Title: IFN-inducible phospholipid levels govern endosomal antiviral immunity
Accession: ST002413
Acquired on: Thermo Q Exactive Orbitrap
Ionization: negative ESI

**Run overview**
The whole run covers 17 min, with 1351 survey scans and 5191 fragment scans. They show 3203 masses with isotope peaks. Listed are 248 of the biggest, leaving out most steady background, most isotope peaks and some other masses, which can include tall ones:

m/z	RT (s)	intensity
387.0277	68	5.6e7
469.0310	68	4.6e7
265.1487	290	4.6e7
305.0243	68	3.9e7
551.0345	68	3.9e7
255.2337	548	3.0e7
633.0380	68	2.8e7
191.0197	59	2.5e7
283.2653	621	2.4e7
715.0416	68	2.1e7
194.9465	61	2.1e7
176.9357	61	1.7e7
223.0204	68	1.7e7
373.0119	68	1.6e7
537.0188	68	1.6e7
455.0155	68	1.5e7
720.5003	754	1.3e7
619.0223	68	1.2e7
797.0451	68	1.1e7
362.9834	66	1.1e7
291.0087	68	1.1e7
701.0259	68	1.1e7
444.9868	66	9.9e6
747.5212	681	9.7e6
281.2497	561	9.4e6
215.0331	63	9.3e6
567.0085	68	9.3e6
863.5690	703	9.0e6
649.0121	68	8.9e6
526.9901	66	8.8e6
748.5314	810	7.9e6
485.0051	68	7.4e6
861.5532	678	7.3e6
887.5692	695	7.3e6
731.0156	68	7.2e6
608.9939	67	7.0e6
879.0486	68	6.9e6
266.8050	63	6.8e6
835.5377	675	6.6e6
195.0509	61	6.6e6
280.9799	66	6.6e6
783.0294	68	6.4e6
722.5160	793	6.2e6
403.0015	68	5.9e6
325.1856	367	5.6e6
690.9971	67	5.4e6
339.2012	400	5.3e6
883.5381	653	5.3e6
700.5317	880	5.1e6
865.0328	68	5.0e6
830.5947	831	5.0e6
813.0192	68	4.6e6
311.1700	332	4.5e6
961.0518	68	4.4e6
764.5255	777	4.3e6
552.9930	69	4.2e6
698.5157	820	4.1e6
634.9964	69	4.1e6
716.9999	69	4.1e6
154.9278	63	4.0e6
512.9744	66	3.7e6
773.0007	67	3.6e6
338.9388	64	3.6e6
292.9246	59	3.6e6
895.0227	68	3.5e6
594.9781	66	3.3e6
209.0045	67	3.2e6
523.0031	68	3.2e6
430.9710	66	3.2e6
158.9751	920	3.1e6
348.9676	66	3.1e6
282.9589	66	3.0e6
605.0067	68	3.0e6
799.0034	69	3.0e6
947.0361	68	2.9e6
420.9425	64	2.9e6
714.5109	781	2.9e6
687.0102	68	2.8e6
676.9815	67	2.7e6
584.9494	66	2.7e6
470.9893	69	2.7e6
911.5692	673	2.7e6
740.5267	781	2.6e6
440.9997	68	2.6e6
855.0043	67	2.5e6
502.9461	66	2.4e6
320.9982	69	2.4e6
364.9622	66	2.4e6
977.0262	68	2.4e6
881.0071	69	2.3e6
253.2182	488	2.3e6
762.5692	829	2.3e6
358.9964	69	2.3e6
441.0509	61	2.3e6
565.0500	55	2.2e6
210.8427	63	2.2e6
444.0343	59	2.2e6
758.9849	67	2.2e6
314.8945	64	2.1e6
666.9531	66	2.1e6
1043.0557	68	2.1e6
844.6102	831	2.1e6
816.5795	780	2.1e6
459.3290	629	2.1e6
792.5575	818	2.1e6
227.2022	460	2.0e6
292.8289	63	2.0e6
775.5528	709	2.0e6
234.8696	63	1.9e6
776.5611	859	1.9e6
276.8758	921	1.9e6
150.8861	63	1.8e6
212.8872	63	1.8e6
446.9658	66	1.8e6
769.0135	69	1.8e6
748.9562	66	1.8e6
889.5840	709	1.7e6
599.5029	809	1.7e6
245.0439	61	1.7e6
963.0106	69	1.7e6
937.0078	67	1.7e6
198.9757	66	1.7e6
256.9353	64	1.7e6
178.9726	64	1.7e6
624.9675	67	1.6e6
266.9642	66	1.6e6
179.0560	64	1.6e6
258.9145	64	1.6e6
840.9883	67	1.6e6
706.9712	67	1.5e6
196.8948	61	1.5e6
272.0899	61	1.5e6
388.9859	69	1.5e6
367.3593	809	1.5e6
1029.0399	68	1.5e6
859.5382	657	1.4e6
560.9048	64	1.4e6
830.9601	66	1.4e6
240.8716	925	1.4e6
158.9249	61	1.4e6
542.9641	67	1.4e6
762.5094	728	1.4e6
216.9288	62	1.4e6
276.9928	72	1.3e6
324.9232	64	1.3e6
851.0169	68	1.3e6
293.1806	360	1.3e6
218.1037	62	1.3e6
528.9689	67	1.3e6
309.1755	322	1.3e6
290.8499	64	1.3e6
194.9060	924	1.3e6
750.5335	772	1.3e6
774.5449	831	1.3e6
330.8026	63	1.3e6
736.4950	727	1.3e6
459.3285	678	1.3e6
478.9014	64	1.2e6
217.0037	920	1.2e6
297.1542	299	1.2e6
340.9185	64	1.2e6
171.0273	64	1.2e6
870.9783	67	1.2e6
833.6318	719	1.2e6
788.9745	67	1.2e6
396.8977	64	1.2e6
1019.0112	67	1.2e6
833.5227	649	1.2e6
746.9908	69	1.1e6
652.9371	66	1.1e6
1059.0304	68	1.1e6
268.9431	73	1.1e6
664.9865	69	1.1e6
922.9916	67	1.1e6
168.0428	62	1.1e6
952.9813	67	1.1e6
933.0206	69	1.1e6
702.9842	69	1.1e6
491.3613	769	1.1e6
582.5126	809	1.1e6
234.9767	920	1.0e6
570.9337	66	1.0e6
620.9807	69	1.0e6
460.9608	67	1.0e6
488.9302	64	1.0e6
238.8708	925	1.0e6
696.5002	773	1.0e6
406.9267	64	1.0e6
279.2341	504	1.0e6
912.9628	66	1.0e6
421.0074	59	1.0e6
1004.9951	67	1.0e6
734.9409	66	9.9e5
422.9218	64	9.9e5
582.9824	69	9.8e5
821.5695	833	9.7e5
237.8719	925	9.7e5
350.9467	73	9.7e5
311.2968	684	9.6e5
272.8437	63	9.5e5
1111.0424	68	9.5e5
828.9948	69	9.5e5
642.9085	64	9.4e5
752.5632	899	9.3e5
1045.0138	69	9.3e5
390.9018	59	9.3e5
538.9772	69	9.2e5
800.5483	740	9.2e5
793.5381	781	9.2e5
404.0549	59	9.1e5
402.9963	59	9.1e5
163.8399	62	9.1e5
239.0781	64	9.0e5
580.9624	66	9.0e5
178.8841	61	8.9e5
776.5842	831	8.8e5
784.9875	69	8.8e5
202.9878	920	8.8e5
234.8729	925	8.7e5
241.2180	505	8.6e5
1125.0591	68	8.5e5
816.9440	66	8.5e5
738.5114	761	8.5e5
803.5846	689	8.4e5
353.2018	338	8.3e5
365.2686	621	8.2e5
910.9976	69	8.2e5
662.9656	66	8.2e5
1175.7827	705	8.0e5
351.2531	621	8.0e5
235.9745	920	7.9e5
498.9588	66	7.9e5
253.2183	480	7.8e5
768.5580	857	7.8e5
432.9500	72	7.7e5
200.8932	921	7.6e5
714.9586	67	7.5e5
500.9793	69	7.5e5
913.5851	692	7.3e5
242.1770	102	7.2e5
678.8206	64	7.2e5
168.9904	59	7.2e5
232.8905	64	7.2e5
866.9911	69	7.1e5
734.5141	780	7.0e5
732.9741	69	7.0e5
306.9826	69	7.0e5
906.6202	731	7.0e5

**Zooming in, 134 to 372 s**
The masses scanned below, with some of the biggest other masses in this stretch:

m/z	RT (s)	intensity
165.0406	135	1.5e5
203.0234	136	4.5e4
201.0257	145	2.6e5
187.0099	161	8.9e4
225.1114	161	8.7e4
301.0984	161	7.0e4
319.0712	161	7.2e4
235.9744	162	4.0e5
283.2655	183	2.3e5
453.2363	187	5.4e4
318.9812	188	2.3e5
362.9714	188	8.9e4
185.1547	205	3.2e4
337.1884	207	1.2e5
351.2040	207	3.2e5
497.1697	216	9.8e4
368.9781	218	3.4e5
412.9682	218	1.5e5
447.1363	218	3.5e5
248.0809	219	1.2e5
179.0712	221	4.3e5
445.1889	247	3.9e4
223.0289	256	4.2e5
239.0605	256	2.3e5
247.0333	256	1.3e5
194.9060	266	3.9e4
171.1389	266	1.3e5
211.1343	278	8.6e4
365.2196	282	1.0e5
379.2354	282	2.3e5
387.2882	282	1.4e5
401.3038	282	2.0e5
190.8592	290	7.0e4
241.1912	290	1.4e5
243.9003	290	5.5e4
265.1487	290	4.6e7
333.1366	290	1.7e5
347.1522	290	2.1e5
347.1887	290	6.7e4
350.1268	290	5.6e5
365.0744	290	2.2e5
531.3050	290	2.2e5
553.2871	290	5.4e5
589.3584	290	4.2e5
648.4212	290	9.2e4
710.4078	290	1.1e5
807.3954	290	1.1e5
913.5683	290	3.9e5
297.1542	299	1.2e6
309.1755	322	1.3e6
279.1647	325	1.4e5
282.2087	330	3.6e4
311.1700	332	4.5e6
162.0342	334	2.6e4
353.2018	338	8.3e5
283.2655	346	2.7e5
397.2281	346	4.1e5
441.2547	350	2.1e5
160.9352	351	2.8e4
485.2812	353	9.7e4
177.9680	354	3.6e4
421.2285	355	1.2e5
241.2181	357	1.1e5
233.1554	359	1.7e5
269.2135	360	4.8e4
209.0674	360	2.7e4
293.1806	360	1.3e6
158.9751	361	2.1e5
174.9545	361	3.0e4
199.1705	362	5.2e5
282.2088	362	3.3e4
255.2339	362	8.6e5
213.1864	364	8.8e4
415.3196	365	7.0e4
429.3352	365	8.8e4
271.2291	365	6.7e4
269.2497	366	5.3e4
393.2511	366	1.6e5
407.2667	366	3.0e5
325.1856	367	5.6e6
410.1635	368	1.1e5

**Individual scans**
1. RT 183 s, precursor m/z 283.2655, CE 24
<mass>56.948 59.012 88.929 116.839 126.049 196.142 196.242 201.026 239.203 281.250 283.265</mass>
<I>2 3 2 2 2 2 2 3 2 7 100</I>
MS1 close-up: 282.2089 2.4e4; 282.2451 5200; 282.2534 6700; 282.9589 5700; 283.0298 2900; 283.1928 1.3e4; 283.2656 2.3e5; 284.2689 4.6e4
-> Ion formula probably C18H35O2-.

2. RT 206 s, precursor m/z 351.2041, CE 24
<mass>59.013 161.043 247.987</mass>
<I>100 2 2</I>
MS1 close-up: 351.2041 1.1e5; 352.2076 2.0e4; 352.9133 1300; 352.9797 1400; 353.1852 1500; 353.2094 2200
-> Ion formula probably C16H31O8-. This scan alone may not settle the call.

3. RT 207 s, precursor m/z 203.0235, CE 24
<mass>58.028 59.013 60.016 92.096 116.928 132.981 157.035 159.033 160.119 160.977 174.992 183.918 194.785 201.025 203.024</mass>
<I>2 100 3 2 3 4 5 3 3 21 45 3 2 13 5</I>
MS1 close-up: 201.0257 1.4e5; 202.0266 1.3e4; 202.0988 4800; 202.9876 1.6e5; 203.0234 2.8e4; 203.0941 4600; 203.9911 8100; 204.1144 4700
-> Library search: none. No formula scored well. Losses from the precursor: C2H4 to 174.992. The spectrum may be mixed.

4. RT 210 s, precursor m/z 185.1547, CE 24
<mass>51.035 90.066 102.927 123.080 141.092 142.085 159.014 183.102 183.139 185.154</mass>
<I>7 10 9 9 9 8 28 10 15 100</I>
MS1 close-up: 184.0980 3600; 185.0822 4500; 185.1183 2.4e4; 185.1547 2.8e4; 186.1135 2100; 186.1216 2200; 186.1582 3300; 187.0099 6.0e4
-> Composition C11H21O2-; not identified further. This scan alone may not settle the call. The spectrum may be mixed.

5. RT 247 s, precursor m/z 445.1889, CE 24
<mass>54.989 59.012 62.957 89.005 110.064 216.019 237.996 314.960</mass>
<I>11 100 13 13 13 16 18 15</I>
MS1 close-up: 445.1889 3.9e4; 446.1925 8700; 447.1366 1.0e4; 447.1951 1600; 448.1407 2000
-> Likely formula C24H30O8 ([M-H]-, ion C24H29O8-).

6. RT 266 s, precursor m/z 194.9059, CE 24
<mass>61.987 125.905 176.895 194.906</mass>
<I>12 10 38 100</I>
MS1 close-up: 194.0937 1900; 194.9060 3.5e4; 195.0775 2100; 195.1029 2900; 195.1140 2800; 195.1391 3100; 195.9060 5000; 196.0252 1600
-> Reads as inorganic or metal-containing ion. This scan alone may not settle the call. Confidence 0.78.

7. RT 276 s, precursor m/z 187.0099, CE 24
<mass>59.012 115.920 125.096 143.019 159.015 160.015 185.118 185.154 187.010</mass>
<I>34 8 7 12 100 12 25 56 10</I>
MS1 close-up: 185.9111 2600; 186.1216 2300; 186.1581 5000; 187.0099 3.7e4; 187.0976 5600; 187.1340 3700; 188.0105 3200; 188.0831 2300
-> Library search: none. No formula scored well. Losses from the precursor: CO to 159.015, CO2 to 143.019.

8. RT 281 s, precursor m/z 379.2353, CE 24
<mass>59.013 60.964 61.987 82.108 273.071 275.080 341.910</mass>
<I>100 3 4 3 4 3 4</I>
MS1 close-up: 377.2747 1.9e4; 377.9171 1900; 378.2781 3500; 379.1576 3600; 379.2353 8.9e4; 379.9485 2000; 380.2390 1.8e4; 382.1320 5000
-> Ion formula probably C18H35O8-.

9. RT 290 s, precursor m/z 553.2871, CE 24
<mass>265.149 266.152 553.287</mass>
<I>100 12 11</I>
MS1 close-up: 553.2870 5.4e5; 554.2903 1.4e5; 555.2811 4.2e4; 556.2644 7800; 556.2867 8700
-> Composition C24H50NaO8S2-; not identified further. Another ion of the same compound would help confirm this. Confidence 0.97.
Peaks: m/z 265.149 C12H25O4S-; m/z 553.287 C24H50NaO8S2- precursor

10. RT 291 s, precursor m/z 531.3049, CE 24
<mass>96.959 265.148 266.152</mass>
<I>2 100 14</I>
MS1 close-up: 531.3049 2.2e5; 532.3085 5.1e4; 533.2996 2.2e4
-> Composition C24H51O8S2-; not identified further. Confidence 0.99.
Peaks: m/z 265.148 C12H25O4S-

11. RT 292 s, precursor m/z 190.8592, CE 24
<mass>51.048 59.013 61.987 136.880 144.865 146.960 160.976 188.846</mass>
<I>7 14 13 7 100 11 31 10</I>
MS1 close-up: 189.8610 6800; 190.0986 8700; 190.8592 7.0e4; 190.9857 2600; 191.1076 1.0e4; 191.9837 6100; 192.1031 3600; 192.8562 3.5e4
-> Reads as inorganic or metal-containing ion. Confidence 0.80.

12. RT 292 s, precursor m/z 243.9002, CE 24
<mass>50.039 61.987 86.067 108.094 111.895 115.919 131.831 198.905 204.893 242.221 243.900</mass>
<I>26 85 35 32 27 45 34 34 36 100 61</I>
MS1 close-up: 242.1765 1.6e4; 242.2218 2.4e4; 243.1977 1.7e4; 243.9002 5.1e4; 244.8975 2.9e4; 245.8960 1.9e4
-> Reads as inorganic or metal-containing ion. This scan alone may not settle the call. Confidence 0.78.

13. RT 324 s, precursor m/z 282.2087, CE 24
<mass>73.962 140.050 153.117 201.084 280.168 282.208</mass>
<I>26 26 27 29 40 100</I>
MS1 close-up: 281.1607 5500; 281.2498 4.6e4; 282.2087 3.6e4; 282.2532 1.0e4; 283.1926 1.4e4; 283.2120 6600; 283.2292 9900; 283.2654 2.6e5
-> Ion formula probably C16H28NO3-. This scan alone may not settle the call.

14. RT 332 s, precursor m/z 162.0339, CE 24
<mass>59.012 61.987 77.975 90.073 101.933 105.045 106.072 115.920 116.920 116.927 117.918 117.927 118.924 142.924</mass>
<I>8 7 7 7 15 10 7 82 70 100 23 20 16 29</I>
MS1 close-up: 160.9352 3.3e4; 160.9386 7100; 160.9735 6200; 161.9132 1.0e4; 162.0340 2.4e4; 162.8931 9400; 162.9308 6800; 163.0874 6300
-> Reads as inorganic or metal-containing ion. Confidence 0.80.

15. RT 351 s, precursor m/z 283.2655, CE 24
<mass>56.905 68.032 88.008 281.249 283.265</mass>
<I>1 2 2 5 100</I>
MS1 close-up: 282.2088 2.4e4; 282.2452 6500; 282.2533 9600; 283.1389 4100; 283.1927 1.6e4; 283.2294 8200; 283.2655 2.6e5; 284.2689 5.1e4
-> Likely formula C18H36O2 ([M-H]-, ion C18H35O2-).

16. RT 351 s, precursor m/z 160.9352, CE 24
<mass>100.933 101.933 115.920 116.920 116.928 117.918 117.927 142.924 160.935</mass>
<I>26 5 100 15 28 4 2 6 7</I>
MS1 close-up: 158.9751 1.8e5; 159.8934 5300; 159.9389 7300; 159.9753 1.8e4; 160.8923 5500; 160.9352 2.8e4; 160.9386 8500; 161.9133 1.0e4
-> Reads as inorganic or metal-containing ion. Confidence 0.80.

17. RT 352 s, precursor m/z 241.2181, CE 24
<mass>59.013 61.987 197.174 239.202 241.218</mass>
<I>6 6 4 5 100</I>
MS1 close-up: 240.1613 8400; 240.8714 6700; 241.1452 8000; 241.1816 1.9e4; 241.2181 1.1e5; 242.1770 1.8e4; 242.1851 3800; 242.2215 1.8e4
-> Ion formula probably C15H29O2-.

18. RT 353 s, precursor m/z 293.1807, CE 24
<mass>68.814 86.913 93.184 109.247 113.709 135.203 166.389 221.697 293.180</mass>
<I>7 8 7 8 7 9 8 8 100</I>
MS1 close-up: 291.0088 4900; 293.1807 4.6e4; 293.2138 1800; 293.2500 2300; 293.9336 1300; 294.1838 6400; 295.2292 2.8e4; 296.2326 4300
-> Ion formula probably C14H29O4S-. This scan alone may not settle the call.

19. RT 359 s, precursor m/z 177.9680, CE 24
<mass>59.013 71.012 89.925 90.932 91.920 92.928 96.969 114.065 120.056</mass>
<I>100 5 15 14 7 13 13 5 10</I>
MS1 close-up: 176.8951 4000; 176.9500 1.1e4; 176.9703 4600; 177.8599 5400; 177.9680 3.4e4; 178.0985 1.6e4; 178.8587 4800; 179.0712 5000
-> Reads as inorganic or metal-containing ion. Confidence 0.80.

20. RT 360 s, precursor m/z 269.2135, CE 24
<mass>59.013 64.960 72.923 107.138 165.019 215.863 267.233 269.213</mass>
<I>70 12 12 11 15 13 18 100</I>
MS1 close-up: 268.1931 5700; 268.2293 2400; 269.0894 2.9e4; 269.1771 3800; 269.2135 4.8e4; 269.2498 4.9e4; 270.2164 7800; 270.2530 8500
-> Ion formula probably C16H29O3-. This scan alone may not settle the call. The spectrum may be mixed.

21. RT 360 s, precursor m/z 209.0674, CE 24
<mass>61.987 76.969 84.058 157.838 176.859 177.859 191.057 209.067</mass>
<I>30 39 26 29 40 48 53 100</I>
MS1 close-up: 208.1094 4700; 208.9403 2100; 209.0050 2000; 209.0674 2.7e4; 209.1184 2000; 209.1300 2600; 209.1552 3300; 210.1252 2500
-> Reads as inorganic or metal-containing ion. Confidence 0.80.

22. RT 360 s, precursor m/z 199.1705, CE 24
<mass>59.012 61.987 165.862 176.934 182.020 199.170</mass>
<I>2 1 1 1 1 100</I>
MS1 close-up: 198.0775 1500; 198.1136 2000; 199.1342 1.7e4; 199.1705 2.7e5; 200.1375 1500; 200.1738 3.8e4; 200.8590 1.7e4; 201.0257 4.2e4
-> Ion formula probably C12H23O2-. This scan alone may not settle the call.

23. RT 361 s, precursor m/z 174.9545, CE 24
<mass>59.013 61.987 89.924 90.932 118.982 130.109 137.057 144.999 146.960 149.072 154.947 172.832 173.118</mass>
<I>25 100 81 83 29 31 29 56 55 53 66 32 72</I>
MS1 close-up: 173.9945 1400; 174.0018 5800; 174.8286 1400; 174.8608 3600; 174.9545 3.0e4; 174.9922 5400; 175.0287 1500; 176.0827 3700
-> Reads as inorganic or metal-containing ion. Confidence 0.80.

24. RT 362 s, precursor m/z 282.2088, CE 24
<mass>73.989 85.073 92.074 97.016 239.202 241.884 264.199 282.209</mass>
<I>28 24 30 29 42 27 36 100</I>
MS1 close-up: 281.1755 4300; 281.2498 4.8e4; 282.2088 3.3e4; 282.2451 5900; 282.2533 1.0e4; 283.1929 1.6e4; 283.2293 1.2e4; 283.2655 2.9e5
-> Ion formula probably C16H28NO3-. This scan alone may not settle the call.

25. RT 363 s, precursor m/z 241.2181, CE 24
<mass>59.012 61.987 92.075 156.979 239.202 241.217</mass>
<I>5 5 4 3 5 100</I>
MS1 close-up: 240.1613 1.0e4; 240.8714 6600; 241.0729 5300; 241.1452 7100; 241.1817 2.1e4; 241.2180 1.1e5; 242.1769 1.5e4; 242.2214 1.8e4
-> Ion formula probably C15H29O2-.

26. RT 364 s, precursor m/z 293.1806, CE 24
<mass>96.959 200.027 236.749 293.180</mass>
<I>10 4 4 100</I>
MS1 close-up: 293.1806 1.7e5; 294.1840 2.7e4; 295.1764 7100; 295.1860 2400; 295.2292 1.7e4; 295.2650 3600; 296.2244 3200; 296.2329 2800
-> Ion formula probably C14H29O4S-.

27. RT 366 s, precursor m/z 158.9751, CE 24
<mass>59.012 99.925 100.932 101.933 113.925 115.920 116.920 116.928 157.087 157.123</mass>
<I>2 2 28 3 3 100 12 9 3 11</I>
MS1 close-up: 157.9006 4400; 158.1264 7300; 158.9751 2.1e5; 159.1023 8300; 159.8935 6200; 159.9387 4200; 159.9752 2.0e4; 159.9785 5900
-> Reads as inorganic or metal-containing ion. Confidence 0.80.

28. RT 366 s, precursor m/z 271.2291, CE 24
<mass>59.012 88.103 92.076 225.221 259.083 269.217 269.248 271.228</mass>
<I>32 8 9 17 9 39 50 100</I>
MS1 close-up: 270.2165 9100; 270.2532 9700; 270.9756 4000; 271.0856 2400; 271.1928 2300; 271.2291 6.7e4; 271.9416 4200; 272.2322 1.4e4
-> Ion formula probably C16H31O3-. Another ion of the same compound would help confirm this.

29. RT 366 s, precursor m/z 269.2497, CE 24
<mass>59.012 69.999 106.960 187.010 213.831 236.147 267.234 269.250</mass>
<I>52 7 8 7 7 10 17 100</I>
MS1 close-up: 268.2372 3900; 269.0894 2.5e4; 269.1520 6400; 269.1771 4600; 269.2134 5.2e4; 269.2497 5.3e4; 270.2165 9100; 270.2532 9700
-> Composition C17H33O2-; not identified further. The spectrum may be mixed.

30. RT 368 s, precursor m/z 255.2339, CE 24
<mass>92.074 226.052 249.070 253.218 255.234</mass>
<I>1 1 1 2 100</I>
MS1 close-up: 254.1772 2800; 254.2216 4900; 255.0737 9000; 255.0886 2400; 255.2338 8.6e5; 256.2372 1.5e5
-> Ion formula probably C16H31O2-.

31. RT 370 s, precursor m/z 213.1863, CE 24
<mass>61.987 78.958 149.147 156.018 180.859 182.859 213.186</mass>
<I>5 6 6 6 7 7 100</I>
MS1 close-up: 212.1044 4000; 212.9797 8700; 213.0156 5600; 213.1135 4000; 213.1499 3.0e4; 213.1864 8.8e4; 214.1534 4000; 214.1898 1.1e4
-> Ion formula probably C13H25O2-. This scan alone may not settle the call.

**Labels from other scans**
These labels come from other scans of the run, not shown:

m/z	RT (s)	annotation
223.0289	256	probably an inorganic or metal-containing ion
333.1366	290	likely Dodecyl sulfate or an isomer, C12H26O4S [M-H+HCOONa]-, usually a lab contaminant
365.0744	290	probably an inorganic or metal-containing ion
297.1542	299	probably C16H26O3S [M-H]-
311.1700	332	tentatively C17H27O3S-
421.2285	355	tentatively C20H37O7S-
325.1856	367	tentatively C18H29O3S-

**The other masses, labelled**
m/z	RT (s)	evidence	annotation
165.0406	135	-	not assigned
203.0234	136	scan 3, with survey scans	probably an isotope peak of 201.0257
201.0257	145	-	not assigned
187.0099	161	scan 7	not assigned
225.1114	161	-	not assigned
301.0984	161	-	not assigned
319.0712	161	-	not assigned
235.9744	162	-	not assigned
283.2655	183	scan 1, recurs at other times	tentatively C18H35O2- (perhaps background, or a peak's tail)
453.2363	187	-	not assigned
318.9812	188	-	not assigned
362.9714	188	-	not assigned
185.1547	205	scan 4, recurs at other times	probably C11H21O2- (the spectrum may be mixed) (perhaps background, or a peak's tail)
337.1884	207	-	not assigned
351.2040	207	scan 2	tentatively C16H31O8-
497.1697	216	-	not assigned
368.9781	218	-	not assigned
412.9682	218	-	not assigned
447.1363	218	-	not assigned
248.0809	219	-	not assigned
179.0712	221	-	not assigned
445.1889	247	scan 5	probably C24H30O8 [M-H]-
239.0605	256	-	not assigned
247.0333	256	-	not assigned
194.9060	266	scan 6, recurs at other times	probably an inorganic or metal-containing ion (perhaps background, or a peak's tail)
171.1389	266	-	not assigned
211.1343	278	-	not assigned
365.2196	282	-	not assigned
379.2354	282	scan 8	tentatively C18H35O8-
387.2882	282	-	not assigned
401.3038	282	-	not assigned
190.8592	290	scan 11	probably an inorganic or metal-containing ion
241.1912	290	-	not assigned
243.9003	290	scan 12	probably an inorganic or metal-containing ion
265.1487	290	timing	probably [M-H]- of the molecule that gives 333.1366 (likely Dodecyl sulfate or an isomer), usually a lab contaminant
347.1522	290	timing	probably [M-H+CH3COONa]- of the molecule that gives 333.1366 (likely Dodecyl sulfate or an isomer), usually a lab contaminant
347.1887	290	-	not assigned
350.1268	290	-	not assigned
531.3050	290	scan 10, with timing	probably [2M-H]- of the molecule that gives 333.1366 (likely Dodecyl sulfate or an isomer), usually a lab contaminant
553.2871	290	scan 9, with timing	probably [2M+Na-2H]- of the molecule that gives 333.1366 (likely Dodecyl sulfate or an isomer), usually a lab contaminant
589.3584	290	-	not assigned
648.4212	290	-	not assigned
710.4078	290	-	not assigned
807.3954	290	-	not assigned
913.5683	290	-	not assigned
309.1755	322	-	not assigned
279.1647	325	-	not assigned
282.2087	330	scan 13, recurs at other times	tentatively C16H28NO3- (perhaps background, or a peak's tail)
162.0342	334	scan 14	probably an inorganic or metal-containing ion
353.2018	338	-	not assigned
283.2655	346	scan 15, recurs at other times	probably C18H36O2 [M-H]- (perhaps background, or a peak's tail)
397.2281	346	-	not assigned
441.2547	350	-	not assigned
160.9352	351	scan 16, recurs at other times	probably an inorganic or metal-containing ion (perhaps background, or a peak's tail)
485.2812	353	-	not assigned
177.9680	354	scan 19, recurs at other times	probably an inorganic or metal-containing ion (perhaps background, or a peak's tail)
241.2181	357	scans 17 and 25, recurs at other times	tentatively C15H29O2- (perhaps background, or a peak's tail)
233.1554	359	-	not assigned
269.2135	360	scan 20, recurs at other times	tentatively C16H29O3- (the spectrum may be mixed) (perhaps background, or a peak's tail)
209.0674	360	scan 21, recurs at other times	probably an inorganic or metal-containing ion (perhaps background, or a peak's tail)
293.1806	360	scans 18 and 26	tentatively C14H29O4S-
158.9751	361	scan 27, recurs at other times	probably an inorganic or metal-containing ion (perhaps background, or a peak's tail)
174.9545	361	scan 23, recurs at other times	probably an inorganic or metal-containing ion (perhaps background, or a peak's tail)
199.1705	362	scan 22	tentatively C12H23O2-
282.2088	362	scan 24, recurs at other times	tentatively C16H28NO3- (perhaps background, or a peak's tail)
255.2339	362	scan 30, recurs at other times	tentatively C16H31O2- (perhaps background, or a peak's tail)
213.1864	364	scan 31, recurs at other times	tentatively C13H25O2- (perhaps background, or a peak's tail)
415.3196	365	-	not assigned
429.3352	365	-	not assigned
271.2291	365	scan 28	tentatively C16H31O3-
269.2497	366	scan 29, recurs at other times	probably C17H33O2- (the spectrum may be mixed) (perhaps background, or a peak's tail)
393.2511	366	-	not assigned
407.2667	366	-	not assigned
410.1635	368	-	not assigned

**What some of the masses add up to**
- At 290 s, 5 masses probably come from one molecule, likely Dodecyl sulfate or an isomer (C12H26O4S), usually a lab contaminant: 333.1366 [M-H+HCOONa]-, 265.1487 [M-H]-, 347.1522 [M-H+CH3COONa]-, 531.3050 [2M-H]- and 553.2871 [2M+Na-2H]-.